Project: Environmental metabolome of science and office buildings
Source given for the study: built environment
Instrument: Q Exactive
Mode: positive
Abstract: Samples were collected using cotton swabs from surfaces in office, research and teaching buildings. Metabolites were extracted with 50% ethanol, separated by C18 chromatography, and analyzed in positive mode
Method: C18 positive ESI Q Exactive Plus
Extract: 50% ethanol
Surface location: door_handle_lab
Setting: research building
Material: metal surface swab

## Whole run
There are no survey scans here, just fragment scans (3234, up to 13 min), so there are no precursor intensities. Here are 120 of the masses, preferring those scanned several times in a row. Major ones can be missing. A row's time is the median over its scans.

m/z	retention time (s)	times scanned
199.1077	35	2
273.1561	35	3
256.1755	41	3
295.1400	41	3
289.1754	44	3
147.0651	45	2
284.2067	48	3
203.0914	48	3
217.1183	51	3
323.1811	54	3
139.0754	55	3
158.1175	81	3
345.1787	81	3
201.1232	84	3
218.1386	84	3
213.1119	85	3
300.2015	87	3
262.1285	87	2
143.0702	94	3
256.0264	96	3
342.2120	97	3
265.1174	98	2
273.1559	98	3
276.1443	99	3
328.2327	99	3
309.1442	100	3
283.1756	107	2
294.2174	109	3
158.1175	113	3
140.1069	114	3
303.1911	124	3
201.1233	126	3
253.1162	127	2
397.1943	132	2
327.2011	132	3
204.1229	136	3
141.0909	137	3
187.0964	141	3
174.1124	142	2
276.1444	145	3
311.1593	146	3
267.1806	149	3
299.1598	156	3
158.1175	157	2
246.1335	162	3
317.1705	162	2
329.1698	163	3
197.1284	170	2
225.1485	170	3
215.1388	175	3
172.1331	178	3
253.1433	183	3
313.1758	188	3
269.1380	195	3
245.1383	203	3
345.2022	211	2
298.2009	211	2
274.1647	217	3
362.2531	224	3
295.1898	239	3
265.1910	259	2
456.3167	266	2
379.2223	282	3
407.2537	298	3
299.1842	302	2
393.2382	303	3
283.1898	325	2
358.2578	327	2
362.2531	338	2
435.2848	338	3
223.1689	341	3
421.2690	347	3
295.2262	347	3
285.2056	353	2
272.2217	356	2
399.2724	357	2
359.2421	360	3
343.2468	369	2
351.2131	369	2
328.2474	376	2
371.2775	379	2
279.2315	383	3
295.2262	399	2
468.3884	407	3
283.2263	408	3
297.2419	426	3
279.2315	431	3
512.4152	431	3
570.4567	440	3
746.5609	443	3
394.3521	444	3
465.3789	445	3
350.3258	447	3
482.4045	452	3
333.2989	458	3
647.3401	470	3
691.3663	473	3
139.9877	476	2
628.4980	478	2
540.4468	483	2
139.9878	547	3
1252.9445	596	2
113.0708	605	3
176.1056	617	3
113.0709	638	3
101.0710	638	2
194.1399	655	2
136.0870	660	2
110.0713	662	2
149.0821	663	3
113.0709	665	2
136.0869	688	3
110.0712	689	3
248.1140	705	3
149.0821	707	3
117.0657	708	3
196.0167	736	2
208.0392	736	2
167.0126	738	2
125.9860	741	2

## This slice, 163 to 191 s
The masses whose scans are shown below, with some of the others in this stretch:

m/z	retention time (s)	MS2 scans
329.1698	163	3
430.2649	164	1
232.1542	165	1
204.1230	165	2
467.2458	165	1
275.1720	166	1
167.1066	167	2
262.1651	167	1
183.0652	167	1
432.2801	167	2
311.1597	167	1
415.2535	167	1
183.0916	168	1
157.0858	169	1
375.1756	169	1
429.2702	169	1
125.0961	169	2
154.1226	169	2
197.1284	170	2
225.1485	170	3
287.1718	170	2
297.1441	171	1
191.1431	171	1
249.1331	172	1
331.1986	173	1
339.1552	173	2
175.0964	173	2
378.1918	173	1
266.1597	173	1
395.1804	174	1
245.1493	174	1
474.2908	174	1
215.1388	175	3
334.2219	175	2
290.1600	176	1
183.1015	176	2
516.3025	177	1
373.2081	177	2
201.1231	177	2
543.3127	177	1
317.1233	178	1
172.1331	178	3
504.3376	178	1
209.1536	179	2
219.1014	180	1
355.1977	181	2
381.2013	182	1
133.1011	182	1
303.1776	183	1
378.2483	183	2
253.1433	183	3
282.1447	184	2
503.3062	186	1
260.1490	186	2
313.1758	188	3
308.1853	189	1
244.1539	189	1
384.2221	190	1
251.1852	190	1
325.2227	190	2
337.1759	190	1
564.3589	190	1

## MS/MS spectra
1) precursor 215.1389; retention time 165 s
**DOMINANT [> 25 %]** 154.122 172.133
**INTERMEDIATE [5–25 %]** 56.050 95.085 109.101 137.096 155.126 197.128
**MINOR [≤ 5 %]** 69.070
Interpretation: Composition C10H19N2O3+; not identified further. Confidence 1.00.
Peak assignments:
  m/z 197.128 C10H17N2O2+ (H2O lost)
  m/z 172.133 C9H18NO2+ (HNCO lost)
  m/z 154.122 C9H16NO+ (CH3NO2 lost)
  m/z 137.096 C9H13O+ (CH6N2O2 lost)
  m/z 109.101 C8H13+
  m/z 95.085 C7H11+
  m/z 69.070 C5H9+
  m/z 56.050 C3H6N+

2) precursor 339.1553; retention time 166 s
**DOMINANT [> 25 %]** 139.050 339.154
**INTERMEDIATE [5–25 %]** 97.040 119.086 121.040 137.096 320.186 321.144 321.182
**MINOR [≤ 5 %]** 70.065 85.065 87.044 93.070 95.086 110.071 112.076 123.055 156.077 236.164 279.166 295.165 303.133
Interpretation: Likely formula C16H22N2O6 ([M+H]+, ion C16H23N2O6+). Confidence 0.92.
Peak assignments:
  m/z 339.154 precursor
  m/z 321.144 C16H21N2O5+ (H2O lost)
  m/z 303.133 C16H19N2O4+ (2 H2O lost)
  m/z 295.165 C15H23N2O4+ (CO2 lost)
  m/z 236.164 C14H22NO2+
  m/z 139.050 C6H7N2O2+
  m/z 137.096 C9H13O+
  m/z 123.055 C6H7N2O+
  m/z 121.040 C6H5N2O+
  m/z 119.086 C9H11+
  m/z 112.076 C6H10NO+
  m/z 97.040 C4H5N2O+
  m/z 95.086 C7H11+
  m/z 93.070 C7H9+
  m/z 87.044 C4H7O2+
  m/z 85.065 C5H9O+
  m/z 70.065 C4H8N+

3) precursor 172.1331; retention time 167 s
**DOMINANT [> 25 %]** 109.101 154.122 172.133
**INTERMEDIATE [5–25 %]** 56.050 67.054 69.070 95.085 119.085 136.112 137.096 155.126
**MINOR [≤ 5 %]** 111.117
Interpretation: Composition C9H18NO2+; not identified further. Confidence 1.00.
Peak assignments:
  m/z 172.133 precursor
  m/z 154.122 C9H16NO+ (H2O lost)
  m/z 137.096 C9H13O+ (H2O + NH3 lost)
  m/z 136.112 C9H14N+ (2 H2O lost)
  m/z 119.085 C9H11+ (2 H2O + NH3 lost)
  m/z 111.117 C8H15+ (CH3NO2 lost)
  m/z 109.101 C8H13+ (CH5NO2 lost)
  m/z 95.085 C7H11+ (C2H7NO2 lost)
  m/z 69.070 C5H9+
  m/z 67.054 C5H7+
  m/z 56.050 C3H6N+

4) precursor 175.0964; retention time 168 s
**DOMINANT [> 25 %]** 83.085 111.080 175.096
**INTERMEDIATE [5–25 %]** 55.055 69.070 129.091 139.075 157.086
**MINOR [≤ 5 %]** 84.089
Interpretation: Composition C8H15O4+; not identified further. Confidence 1.00. Class: Fatty Acyls. Possibly formed in the source.
Peak assignments:
  m/z 175.096 precursor
  m/z 157.086 C8H13O3+ (H2O lost)
  m/z 139.075 C8H11O2+ (2 H2O lost)
  m/z 129.091 C7H13O2+ (CH2O2 lost)
  m/z 111.080 C7H11O+ (CH2O2 + H2O lost)
  m/z 83.085 C6H11+ (C2H4O4 lost)
  m/z 69.070 C5H9+
  m/z 55.055 C4H7+

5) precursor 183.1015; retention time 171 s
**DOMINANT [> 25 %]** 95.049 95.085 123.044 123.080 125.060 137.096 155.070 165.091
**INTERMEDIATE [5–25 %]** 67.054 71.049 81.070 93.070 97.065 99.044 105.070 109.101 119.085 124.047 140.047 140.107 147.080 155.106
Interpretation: Composition C10H15O3+; not identified further. Confidence 1.00.
Peak assignments:
  m/z 165.091 C10H13O2+ (H2O lost)
  m/z 155.106 C9H15O2+ (CO lost)
  m/z 155.070 C8H11O3+ (C2H4 lost)
  m/z 147.080 C10H11O+ (2 H2O lost)
  m/z 140.047 C7H8O3+•
  m/z 137.096 C9H13O+ (CH2O2 lost)
  m/z 125.060 C7H9O2+ (C3H6O lost)
  m/z 123.080 C8H11O+ (C2H4O2 lost)
  m/z 123.044 C7H7O2+ (C3H8O lost)
  m/z 119.085 C9H11+ (CH2O2 + H2O lost)
  m/z 109.101 C8H13+ (C2H2O3 lost)
  m/z 105.070 C8H9+ (C2H6O3 lost)
  m/z 99.044 C5H7O2+ (C5H8O lost)
  m/z 97.065 C6H9O+ (C4H6O2 lost)
  m/z 95.085 C7H11+ (C3H4O3 lost)
  m/z 95.049 C6H7O+ (C4H8O2 lost)
  m/z 93.070 C7H9+ (C3H6O3 lost)
  m/z 81.070 C6H9+
  m/z 71.049 C4H7O+
  m/z 67.054 C5H7+

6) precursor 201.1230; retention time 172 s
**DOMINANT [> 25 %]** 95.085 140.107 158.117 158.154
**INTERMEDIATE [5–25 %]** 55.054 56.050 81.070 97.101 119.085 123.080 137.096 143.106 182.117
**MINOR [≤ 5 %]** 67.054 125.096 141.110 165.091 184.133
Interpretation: Composition C9H17N2O3+; not identified further. Confidence 1.00.
Peak assignments:
  m/z 158.117 C8H16NO2+ (HNCO lost)
  m/z 143.106 C8H15O2+ (CH2N2O lost)
  m/z 140.107 C8H14NO+ (CH3NO2 lost)
  m/z 125.096 C8H13O+ (CH4N2O2 lost)
  m/z 123.080 C8H11O+ (CH6N2O2 lost)
  m/z 97.101 C7H13+
  m/z 95.085 C7H11+
  m/z 81.070 C6H9+
  m/z 67.054 C5H7+
  m/z 56.050 C3H6N+
  m/z 55.054 C4H7+

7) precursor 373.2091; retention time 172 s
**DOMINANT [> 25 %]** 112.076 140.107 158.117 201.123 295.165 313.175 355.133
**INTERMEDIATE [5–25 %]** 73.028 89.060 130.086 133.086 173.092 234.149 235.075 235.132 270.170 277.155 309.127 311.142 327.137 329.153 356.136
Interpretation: Best ion formula, uncertain: C16H29N4O6+. Confidence 0.76.
Peak assignments:
  m/z 313.175 C15H25N2O5+ (CH4N2O lost)
  m/z 295.165 C15H23N2O4+ (CH6N2O2 lost)
  m/z 277.155 C15H21N2O3+
  m/z 270.170 C14H24NO4+
  m/z 235.132 C14H19O3+
  m/z 234.149 C14H20NO2+
  m/z 201.123 C9H17N2O3+
  m/z 173.092 C7H13N2O3+
  m/z 158.117 C8H16NO2+
  m/z 140.107 C8H14NO+
  m/z 133.086 C6H13O3+
  m/z 130.086 C6H12NO2+
  m/z 112.076 C6H10NO+
  m/z 89.060 C4H9O2+
  m/z 73.028 C3H5O2+

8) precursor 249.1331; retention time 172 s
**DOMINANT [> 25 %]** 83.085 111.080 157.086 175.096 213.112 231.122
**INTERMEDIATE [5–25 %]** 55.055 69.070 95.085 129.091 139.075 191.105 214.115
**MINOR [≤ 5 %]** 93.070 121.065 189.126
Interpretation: Tentatively the lipid MG 8:1;O2 (C11H20O6, [M+H]+). Confidence 0.56.
Peak assignments:
  m/z 231.122 C11H19O5+ (H2O lost)
  m/z 213.112 C11H17O4+ (2 H2O lost)
  m/z 175.096 C8H15O4+ (C3H6O2 lost)
  m/z 157.086 C8H13O3+ (C3H8O3 lost)
  m/z 139.075 C8H11O2+
  m/z 129.091 C7H13O2+
  m/z 121.065 C8H9O+
  m/z 111.080 C7H11O+
  m/z 95.085 C7H11+
  m/z 93.070 C7H9+
  m/z 83.085 C6H11+
  m/z 69.070 C5H9+
  m/z 55.055 C4H7+

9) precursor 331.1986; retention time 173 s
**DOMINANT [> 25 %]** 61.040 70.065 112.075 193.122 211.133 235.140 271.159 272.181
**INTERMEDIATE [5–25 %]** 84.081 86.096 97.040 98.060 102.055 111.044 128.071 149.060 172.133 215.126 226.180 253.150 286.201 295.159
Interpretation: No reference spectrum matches. No confident formula. Fragments with one fitting formula: 172.133 C9H18NO2+, 128.071 C6H10NO2+, 111.044 C6H7O2+, 102.055 C4H8NO2+, 98.060 C5H8NO+, 97.040 C4H5N2O+, 86.096 C5H12N+, 84.081 C5H10N+, 70.065 C4H8N+. Possible markers: 86.096 (leucine or isoleucine immonium), 84.081 (lysine or pipecolate immonium), 70.065 (proline immonium).

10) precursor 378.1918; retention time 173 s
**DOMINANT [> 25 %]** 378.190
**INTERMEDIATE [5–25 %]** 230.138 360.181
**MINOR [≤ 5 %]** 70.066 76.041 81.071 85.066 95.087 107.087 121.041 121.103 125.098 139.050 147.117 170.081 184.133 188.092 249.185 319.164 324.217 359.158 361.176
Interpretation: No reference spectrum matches. Candidate ion formulas, none certain: C20H28NO6+ 0.54. Top candidate: [M+H]+ of C20H27NO6. Under C20H28NO6+: peaks explained: 360.181 C20H26NO5+, 249.185 C16H25O2+, 230.138 C11H20NO4+, 188.092 C8H14NO4+, 184.133 C10H18NO2+, 170.081 C8H12NO3+, 147.117 C11H15+. Neutral losses: H2O to 360.181.

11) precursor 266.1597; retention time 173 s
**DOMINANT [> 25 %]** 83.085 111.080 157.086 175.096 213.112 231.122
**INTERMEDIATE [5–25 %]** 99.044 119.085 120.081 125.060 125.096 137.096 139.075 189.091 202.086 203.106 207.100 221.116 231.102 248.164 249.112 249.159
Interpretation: Elutes with scan 8, and the two masses fit one molecule, C11H20O6, as [M+H]+ there and [M+NH4]+ here. Tentatively the lipid MG 8:1;O2 (C11H20O6, [M+NH4]+). Confidence 0.74.
Peak assignments:
  m/z 231.122 C11H19O5+ (H2O + NH3 lost)
  m/z 213.112 C11H17O4+ (2 H2O + NH3 lost)
  m/z 175.096 C8H15O4+ (C3H9NO2 lost)
  m/z 157.086 C8H13O3+
  m/z 139.075 C8H11O2+
  m/z 137.096 C9H13O+
  m/z 125.096 C8H13O+
  m/z 125.060 C7H9O2+
  m/z 119.085 C9H11+
  m/z 111.080 C7H11O+
  m/z 99.044 C5H7O2+
  m/z 83.085 C6H11+

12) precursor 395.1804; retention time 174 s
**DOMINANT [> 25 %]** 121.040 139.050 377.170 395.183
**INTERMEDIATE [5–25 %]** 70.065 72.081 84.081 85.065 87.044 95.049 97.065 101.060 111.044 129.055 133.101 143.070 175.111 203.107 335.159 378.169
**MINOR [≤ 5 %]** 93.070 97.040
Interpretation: Best ion formula, uncertain: C19H27N2O7+. Confidence 0.80.
Peak assignments:
  m/z 395.183 precursor
  m/z 377.170 C19H25N2O6+ (H2O lost)
  m/z 335.159 C17H23N2O5+ (C2H4O2 lost)
  m/z 203.107 C13H15O2+
  m/z 175.111 C12H15O+
  m/z 143.070 C7H11O3+
  m/z 139.050 C6H7N2O2+
  m/z 133.101 C10H13+
  m/z 129.055 C6H9O3+
  m/z 121.040 C6H5N2O+
  m/z 111.044 C6H7O2+
  m/z 101.060 C5H9O2+
  m/z 97.065 C6H9O+
  m/z 97.040 C4H5N2O+
  m/z 95.049 C6H7O+
  m/z 93.070 C7H9+
  m/z 87.044 C4H7O2+
  m/z 85.065 C5H9O+
  m/z 84.081 C5H10N+
  m/z 72.081 C4H10N+
  m/z 70.065 C4H8N+

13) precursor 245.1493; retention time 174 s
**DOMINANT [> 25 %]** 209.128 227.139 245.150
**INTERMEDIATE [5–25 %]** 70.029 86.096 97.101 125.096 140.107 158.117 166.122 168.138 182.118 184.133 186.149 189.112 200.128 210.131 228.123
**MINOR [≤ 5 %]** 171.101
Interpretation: Composition C11H21N2O4+; not identified further. Confidence 0.99.
Peak assignments:
  m/z 245.150 precursor
  m/z 228.123 C11H18NO4+ (NH3 lost)
  m/z 227.139 C11H19N2O3+ (H2O lost)
  m/z 209.128 C11H17N2O2+ (2 H2O lost)
  m/z 200.128 C10H18NO3+ (CH3NO lost)
  m/z 189.112 C9H17O4+ (C2H4N2 lost)
  m/z 186.149 C10H20NO2+ (CHNO2 lost)
  m/z 184.133 C10H18NO2+ (CH3NO2 lost)
  m/z 182.118 C10H16NO2+ (CH5NO2 lost)
  m/z 171.101 C9H15O3+ (C2H6N2O lost)
  m/z 168.138 C10H18NO+ (CH3NO3 lost)
  m/z 166.122 C10H16NO+ (CH5NO3 lost)
  m/z 158.117 C8H16NO2+ (C3H5NO2 lost)
  m/z 140.107 C8H14NO+
  m/z 125.096 C8H13O+
  m/z 97.101 C7H13+
  m/z 86.096 C5H12N+
  m/z 70.029 C3H4NO+

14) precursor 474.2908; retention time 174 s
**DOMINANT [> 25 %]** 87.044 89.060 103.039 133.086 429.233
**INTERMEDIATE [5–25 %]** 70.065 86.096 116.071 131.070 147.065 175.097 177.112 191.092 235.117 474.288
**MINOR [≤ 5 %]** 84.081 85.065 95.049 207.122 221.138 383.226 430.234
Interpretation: Likely formula C20H40O11 ([M+NH4]+, ion C20H44NO11+). Confidence 0.96.
Peak assignments:
  m/z 474.288 precursor
  m/z 429.233 C18H37O11+ (C2H7N lost)
  m/z 383.226 C17H35O9+ (C3H9NO2 lost)
  m/z 235.117 C10H19O6+
  m/z 221.138 C10H21O5+
  m/z 207.122 C9H19O5+
  m/z 191.092 C8H15O5+
  m/z 177.112 C8H17O4+
  m/z 175.097 C8H15O4+
  m/z 147.065 C6H11O4+
  m/z 133.086 C6H13O3+
  m/z 131.070 C6H11O3+
  m/z 103.039 C4H7O3+
  m/z 95.049 C6H7O+
  m/z 89.060 C4H9O2+
  m/z 87.044 C4H7O2+
  m/z 85.065 C5H9O+
Chance of each structure for C20H40O11 [M+NH4]+:
  CCOC(=O)COCCOCCOCCOCCOCCOCCOCCOCCO (in silico), p=0.19
  other, p=0.81

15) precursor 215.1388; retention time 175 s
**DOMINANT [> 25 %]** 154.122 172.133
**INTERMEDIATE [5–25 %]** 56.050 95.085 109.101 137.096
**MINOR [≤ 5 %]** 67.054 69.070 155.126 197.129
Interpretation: Composition C10H19N2O3+; not identified further. Confidence 1.00.
Peak assignments:
  m/z 197.129 C10H17N2O2+ (H2O lost)
  m/z 172.133 C9H18NO2+ (HNCO lost)
  m/z 154.122 C9H16NO+ (CH3NO2 lost)
  m/z 137.096 C9H13O+ (CH6N2O2 lost)
  m/z 109.101 C8H13+
  m/z 95.085 C7H11+
  m/z 69.070 C5H9+
  m/z 67.054 C5H7+
  m/z 56.050 C3H6N+

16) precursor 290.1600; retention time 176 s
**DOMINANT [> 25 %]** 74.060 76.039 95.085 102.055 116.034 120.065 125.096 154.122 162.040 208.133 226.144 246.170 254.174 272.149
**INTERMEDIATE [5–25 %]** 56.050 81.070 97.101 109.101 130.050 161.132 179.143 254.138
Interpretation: Likely formula C13H23NO6 ([M+H]+, ion C13H24NO6+). Confidence 0.97.
Peak assignments:
  m/z 272.149 C13H22NO5+ (H2O lost)
  m/z 254.138 C13H20NO4+ (2 H2O lost)
  m/z 246.170 C12H24NO4+ (CO2 lost)
  m/z 226.144 C12H20NO3+ (CH2O2 + H2O lost)
  m/z 208.133 C12H18NO2+
  m/z 179.143 C12H19O+
  m/z 162.040 C5H8NO5+
  m/z 161.132 C12H17+
  m/z 154.122 C9H16NO+
  m/z 130.050 C5H8NO3+
  m/z 125.096 C8H13O+
  m/z 120.065 C4H10NO3+
  m/z 116.034 C4H6NO3+
  m/z 109.101 C8H13+
  m/z 102.055 C4H8NO2+
  m/z 97.101 C7H13+
  m/z 95.085 C7H11+
  m/z 81.070 C6H9+
  m/z 76.039 C2H6NO2+
  m/z 74.060 C3H8NO+
  m/z 56.050 C3H6N+
Chance of each structure for C13H23NO6 [M+H]+:
  CC(O)C(NC(=O)CCCCCCCC(=O)O)C(=O)O (in silico), p=0.15
  other, p=0.85

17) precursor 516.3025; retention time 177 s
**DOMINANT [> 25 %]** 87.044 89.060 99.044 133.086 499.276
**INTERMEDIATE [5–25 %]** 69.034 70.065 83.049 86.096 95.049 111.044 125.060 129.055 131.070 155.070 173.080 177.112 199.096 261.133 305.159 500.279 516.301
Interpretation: Best ion formula, uncertain: C22H46NO12+. Confidence 0.69.
Peak assignments:
  m/z 516.301 precursor
  m/z 499.276 C22H43O12+ (NH3 lost)
  m/z 261.133 C12H21O6+
  m/z 199.096 C10H15O4+
  m/z 177.112 C8H17O4+
  m/z 173.080 C8H13O4+
  m/z 155.070 C8H11O3+
  m/z 133.086 C6H13O3+
  m/z 131.070 C6H11O3+
  m/z 129.055 C6H9O3+
  m/z 125.060 C7H9O2+
  m/z 111.044 C6H7O2+
  m/z 99.044 C5H7O2+
  m/z 95.049 C6H7O+
  m/z 89.060 C4H9O2+
  m/z 87.044 C4H7O2+
  m/z 83.049 C5H7O+
  m/z 69.034 C4H5O+
Chance of each structure for C22H42O12 [M+NH4]+:
  OCCOCCOCCOCCOC1COC2C(OCCOCCOCCOCCO)COC12, p=0.28
  O=C(CCCCC(=O)OCCOCCOCCOCCO)OCCOCCOCCOCCO, p=0.06
  OCCOCCOCCOCCOCCOC1COC2C(OCCOCCOCCO)COC12 (in silico), p=0.03
  other, p=0.63

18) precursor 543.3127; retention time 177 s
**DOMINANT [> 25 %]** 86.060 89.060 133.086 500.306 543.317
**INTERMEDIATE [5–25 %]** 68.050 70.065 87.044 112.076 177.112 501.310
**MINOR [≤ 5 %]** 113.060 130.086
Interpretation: Best ion formula, uncertain: C24H43N6O8+. The call may need more than this one scan. Confidence 0.54.
Peak assignments:
  m/z 543.317 precursor
  m/z 500.306 C23H42N5O7+ (HNCO lost)
  m/z 177.112 C8H17O4+
  m/z 133.086 C6H13O3+
  m/z 130.086 C6H12NO2+
  m/z 113.060 C6H9O2+
  m/z 112.076 C6H10NO+
  m/z 89.060 C4H9O2+
  m/z 87.044 C4H7O2+
  m/z 86.060 C4H8NO+
  m/z 70.065 C4H8N+
  m/z 68.050 C4H6N+

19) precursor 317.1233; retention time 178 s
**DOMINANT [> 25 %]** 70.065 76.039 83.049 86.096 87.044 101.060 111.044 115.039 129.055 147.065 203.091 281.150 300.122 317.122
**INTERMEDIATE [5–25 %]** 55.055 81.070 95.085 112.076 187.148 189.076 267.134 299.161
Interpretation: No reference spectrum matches. No confident formula. Fragments with one fitting formula: 147.065 C6H11O4+, 129.055 C6H9O3+, 115.039 C5H7O3+, 112.076 C6H10NO+, 111.044 C6H7O2+, 101.060 C5H9O2+, 95.085 C7H11+, 87.044 C4H7O2+, 86.096 C5H12N+, 83.049 C5H7O+, 81.070 C6H9+, 76.039 C2H6NO2+, 70.065 C4H8N+, 55.055 C4H7+. Possible markers: 86.096 (leucine or isoleucine immonium), 70.065 (proline immonium).

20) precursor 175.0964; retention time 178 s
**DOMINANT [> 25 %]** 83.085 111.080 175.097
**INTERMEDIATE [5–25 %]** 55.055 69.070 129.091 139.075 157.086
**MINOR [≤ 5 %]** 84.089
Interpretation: Composition C8H15O4+; not identified further. Confidence 1.00. Class: Fatty Acyls.
Peak assignments:
  m/z 175.097 precursor
  m/z 157.086 C8H13O3+ (H2O lost)
  m/z 139.075 C8H11O2+ (2 H2O lost)
  m/z 129.091 C7H13O2+ (CH2O2 lost)
  m/z 111.080 C7H11O+ (CH2O2 + H2O lost)
  m/z 83.085 C6H11+ (C2H4O4 lost)
  m/z 69.070 C5H9+
  m/z 55.055 C4H7+

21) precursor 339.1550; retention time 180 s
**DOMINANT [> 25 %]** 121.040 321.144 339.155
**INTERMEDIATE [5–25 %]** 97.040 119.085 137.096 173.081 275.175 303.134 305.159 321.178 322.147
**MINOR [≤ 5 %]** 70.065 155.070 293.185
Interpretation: Best ion formula, uncertain: C16H23N2O6+. Confidence 0.63.
Peak assignments:
  m/z 339.155 precursor
  m/z 321.144 C16H21N2O5+ (H2O lost)
  m/z 303.134 C16H19N2O4+ (2 H2O lost)
  m/z 173.081 C8H13O4+
  m/z 155.070 C8H11O3+
  m/z 137.096 C9H13O+
  m/z 121.040 C6H5N2O+
  m/z 119.085 C9H11+
  m/z 97.040 C4H5N2O+
  m/z 70.065 C4H8N+

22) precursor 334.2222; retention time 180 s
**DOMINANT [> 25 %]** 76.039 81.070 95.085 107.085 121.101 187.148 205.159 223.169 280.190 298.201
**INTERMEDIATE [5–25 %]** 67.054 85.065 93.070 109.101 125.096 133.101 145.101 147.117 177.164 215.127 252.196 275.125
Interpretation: Likely formula C16H31NO6 ([M+H]+, ion C16H32NO6+). Confidence 0.98.
Peak assignments:
  m/z 298.201 C16H28NO4+ (2 H2O lost)
  m/z 280.190 C16H26NO3+ (3 H2O lost)
  m/z 252.196 C15H26NO2+
  m/z 223.169 C14H23O2+
  m/z 215.127 C11H19O4+
  m/z 205.159 C14H21O+
  m/z 187.148 C14H19+
  m/z 177.164 C13H21+
  m/z 147.117 C11H15+
  m/z 145.101 C11H13+
  m/z 133.101 C10H13+
  m/z 125.096 C8H13O+
  m/z 121.101 C9H13+
  m/z 109.101 C8H13+
  m/z 107.085 C8H11+
  m/z 95.085 C7H11+
  m/z 93.070 C7H9+
  m/z 85.065 C5H9O+
  m/z 81.070 C6H9+
  m/z 76.039 C2H6NO2+
  m/z 67.054 C5H7+
Chance of each structure for C16H31NO6 [M+H]+:
  O=C(O)CNC(=O)CCCCCCCC(O)C(O)CCCCO (in silico), p=0.13
  other, p=0.87

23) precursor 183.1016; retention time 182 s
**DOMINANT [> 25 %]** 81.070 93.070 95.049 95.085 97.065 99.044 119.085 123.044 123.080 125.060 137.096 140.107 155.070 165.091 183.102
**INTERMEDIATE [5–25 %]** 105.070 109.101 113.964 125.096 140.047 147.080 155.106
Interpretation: Composition C10H15O3+; not identified further. Confidence 1.00.
Peak assignments:
  m/z 183.102 precursor
  m/z 165.091 C10H13O2+ (H2O lost)
  m/z 155.106 C9H15O2+ (CO lost)
  m/z 155.070 C8H11O3+ (C2H4 lost)
  m/z 147.080 C10H11O+ (2 H2O lost)
  m/z 140.047 C7H8O3+•
  m/z 137.096 C9H13O+ (CH2O2 lost)
  m/z 125.096 C8H13O+ (C2H2O2 lost)
  m/z 125.060 C7H9O2+ (C3H6O lost)
  m/z 123.080 C8H11O+ (C2H4O2 lost)
  m/z 123.044 C7H7O2+ (C3H8O lost)
  m/z 119.085 C9H11+ (CH2O2 + H2O lost)
  m/z 109.101 C8H13+ (C2H2O3 lost)
  m/z 105.070 C8H9+ (C2H6O3 lost)
  m/z 99.044 C5H7O2+ (C5H8O lost)
  m/z 97.065 C6H9O+ (C4H6O2 lost)
  m/z 95.085 C7H11+ (C3H4O3 lost)
  m/z 95.049 C6H7O+ (C4H8O2 lost)
  m/z 93.070 C7H9+ (C3H6O3 lost)
  m/z 81.070 C6H9+

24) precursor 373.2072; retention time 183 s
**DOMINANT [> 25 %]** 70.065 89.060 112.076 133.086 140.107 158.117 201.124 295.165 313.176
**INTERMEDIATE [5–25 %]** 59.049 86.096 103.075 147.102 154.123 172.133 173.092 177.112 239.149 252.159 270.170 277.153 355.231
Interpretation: Best ion formula, uncertain: C16H29N4O6+. This scan alone may not settle the call. Confidence 0.73.
Peak assignments:
  m/z 313.176 C15H25N2O5+ (CH4N2O lost)
  m/z 295.165 C15H23N2O4+ (CH6N2O2 lost)
  m/z 277.153 C15H21N2O3+
  m/z 270.170 C14H24NO4+
  m/z 252.159 C14H22NO3+
  m/z 239.149 C10H23O6+
  m/z 201.124 C9H17N2O3+
  m/z 177.112 C8H17O4+
  m/z 173.092 C7H13N2O3+
  m/z 172.133 C9H18NO2+
  m/z 158.117 C8H16NO2+
  m/z 154.123 C9H16NO+
  m/z 147.102 C7H15O3+
  m/z 140.107 C8H14NO+
  m/z 133.086 C6H13O3+
  m/z 112.076 C6H10NO+
  m/z 103.075 C5H11O2+
  m/z 89.060 C4H9O2+
  m/z 86.096 C5H12N+
  m/z 70.065 C4H8N+
  m/z 59.049 C3H7O+

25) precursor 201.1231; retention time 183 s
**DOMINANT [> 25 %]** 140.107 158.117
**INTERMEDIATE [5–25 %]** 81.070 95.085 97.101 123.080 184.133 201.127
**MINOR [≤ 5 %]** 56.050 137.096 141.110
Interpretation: Composition C9H17N2O3+; not identified further. Confidence 1.00.
Peak assignments:
  m/z 158.117 C8H16NO2+ (HNCO lost)
  m/z 140.107 C8H14NO+ (CH3NO2 lost)
  m/z 123.080 C8H11O+ (CH6N2O2 lost)
  m/z 97.101 C7H13+
  m/z 95.085 C7H11+
  m/z 81.070 C6H9+
  m/z 56.050 C3H6N+

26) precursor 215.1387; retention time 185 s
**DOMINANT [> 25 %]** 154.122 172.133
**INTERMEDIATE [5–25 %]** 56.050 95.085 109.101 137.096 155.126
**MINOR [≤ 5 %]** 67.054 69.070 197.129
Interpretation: Composition C10H19N2O3+; not identified further. Confidence 1.00.
Peak assignments:
  m/z 197.129 C10H17N2O2+ (H2O lost)
  m/z 172.133 C9H18NO2+ (HNCO lost)
  m/z 154.122 C9H16NO+ (CH3NO2 lost)
  m/z 137.096 C9H13O+ (CH6N2O2 lost)
  m/z 109.101 C8H13+
  m/z 95.085 C7H11+
  m/z 69.070 C5H9+
  m/z 67.054 C5H7+
  m/z 56.050 C3H6N+

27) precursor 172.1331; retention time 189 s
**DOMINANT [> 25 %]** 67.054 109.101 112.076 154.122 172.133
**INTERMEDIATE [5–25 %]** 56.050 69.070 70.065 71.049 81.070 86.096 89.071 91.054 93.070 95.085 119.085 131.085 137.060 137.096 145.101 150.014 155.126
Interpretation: Composition C9H18NO2+; not identified further. Confidence 1.00.
Peak assignments:
  m/z 172.133 precursor
  m/z 154.122 C9H16NO+ (H2O lost)
  m/z 137.096 C9H13O+ (H2O + NH3 lost)
  m/z 119.085 C9H11+ (2 H2O + NH3 lost)
  m/z 112.076 C6H10NO+ (C3H8O lost)
  m/z 109.101 C8H13+ (CH5NO2 lost)
  m/z 95.085 C7H11+ (C2H7NO2 lost)
  m/z 93.070 C7H9+
  m/z 91.054 C7H7+
  m/z 86.096 C5H12N+ (C4H6O2 lost)
  m/z 81.070 C6H9+ (C3H9NO2 lost)
  m/z 71.049 C4H7O+
  m/z 70.065 C4H8N+
  m/z 69.070 C5H9+
  m/z 67.054 C5H7+
  m/z 56.050 C3H6N+

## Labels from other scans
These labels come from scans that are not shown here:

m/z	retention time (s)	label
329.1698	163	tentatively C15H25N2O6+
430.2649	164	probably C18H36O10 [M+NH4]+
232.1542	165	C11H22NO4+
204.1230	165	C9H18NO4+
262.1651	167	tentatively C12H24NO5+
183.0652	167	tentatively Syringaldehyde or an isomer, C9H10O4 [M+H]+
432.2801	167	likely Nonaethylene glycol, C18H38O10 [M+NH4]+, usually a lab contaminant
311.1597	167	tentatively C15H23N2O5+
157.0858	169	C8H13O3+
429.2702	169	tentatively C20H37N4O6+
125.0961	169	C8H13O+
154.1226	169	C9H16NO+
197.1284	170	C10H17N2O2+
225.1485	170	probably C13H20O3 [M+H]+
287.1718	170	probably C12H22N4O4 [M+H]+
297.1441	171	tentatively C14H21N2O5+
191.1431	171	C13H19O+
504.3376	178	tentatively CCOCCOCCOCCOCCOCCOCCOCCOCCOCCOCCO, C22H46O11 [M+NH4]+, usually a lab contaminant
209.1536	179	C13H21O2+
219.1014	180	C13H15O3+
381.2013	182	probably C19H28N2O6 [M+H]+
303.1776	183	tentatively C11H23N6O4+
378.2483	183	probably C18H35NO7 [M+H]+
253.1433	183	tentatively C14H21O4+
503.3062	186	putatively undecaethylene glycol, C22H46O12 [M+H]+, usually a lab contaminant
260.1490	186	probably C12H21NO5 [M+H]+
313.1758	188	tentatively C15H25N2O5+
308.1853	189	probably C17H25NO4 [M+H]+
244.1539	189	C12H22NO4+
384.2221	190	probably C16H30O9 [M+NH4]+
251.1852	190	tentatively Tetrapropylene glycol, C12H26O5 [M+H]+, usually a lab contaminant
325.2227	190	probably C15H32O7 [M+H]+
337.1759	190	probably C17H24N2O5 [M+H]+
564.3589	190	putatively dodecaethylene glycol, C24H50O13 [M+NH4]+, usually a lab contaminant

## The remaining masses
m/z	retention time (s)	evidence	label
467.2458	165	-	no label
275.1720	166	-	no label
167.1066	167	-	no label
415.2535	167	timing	probably [M+H]+ of the molecule that gives 432.2801 (likely Nonaethylene glycol), usually a lab contaminant
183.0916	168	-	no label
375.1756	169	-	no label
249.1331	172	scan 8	tentatively MG 8:1;O2, C11H20O6 [M+H]+
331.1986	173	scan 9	no label
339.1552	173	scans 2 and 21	probably C16H22N2O6 [M+H]+
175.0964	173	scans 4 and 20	C8H15O4+
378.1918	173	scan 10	no label
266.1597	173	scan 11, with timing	probably [M+NH4]+ of the molecule that gives 249.1331 (tentatively MG 8:1;O2)
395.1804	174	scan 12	tentatively C19H27N2O7+
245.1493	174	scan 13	C11H21N2O4+
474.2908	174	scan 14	probably C20H40O11 [M+NH4]+
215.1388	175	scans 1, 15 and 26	C10H19N2O3+
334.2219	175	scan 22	probably C16H31NO6 [M+H]+
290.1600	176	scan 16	probably C13H23NO6 [M+H]+
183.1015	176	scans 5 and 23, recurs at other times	C10H15O3+ (perhaps background, or a peak's tail)
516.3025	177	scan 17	tentatively C22H46NO12+
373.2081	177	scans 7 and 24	tentatively C16H29N4O6+
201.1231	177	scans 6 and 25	C9H17N2O3+
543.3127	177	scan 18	tentatively C24H43N6O8+
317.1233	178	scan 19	no label
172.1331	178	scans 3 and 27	C9H18NO2+
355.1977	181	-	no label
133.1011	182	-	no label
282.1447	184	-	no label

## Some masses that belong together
- At 167 s, 2 masses probably come from one molecule, likely Nonaethylene glycol (C18H38O10), usually a lab contaminant: 432.2801 [M+NH4]+ and 415.2535 [M+H]+.
- At 172 s, 2 masses probably come from one molecule, tentatively MG 8:1;O2 (C11H20O6): 249.1331 [M+H]+ and 266.1597 [M+NH4]+.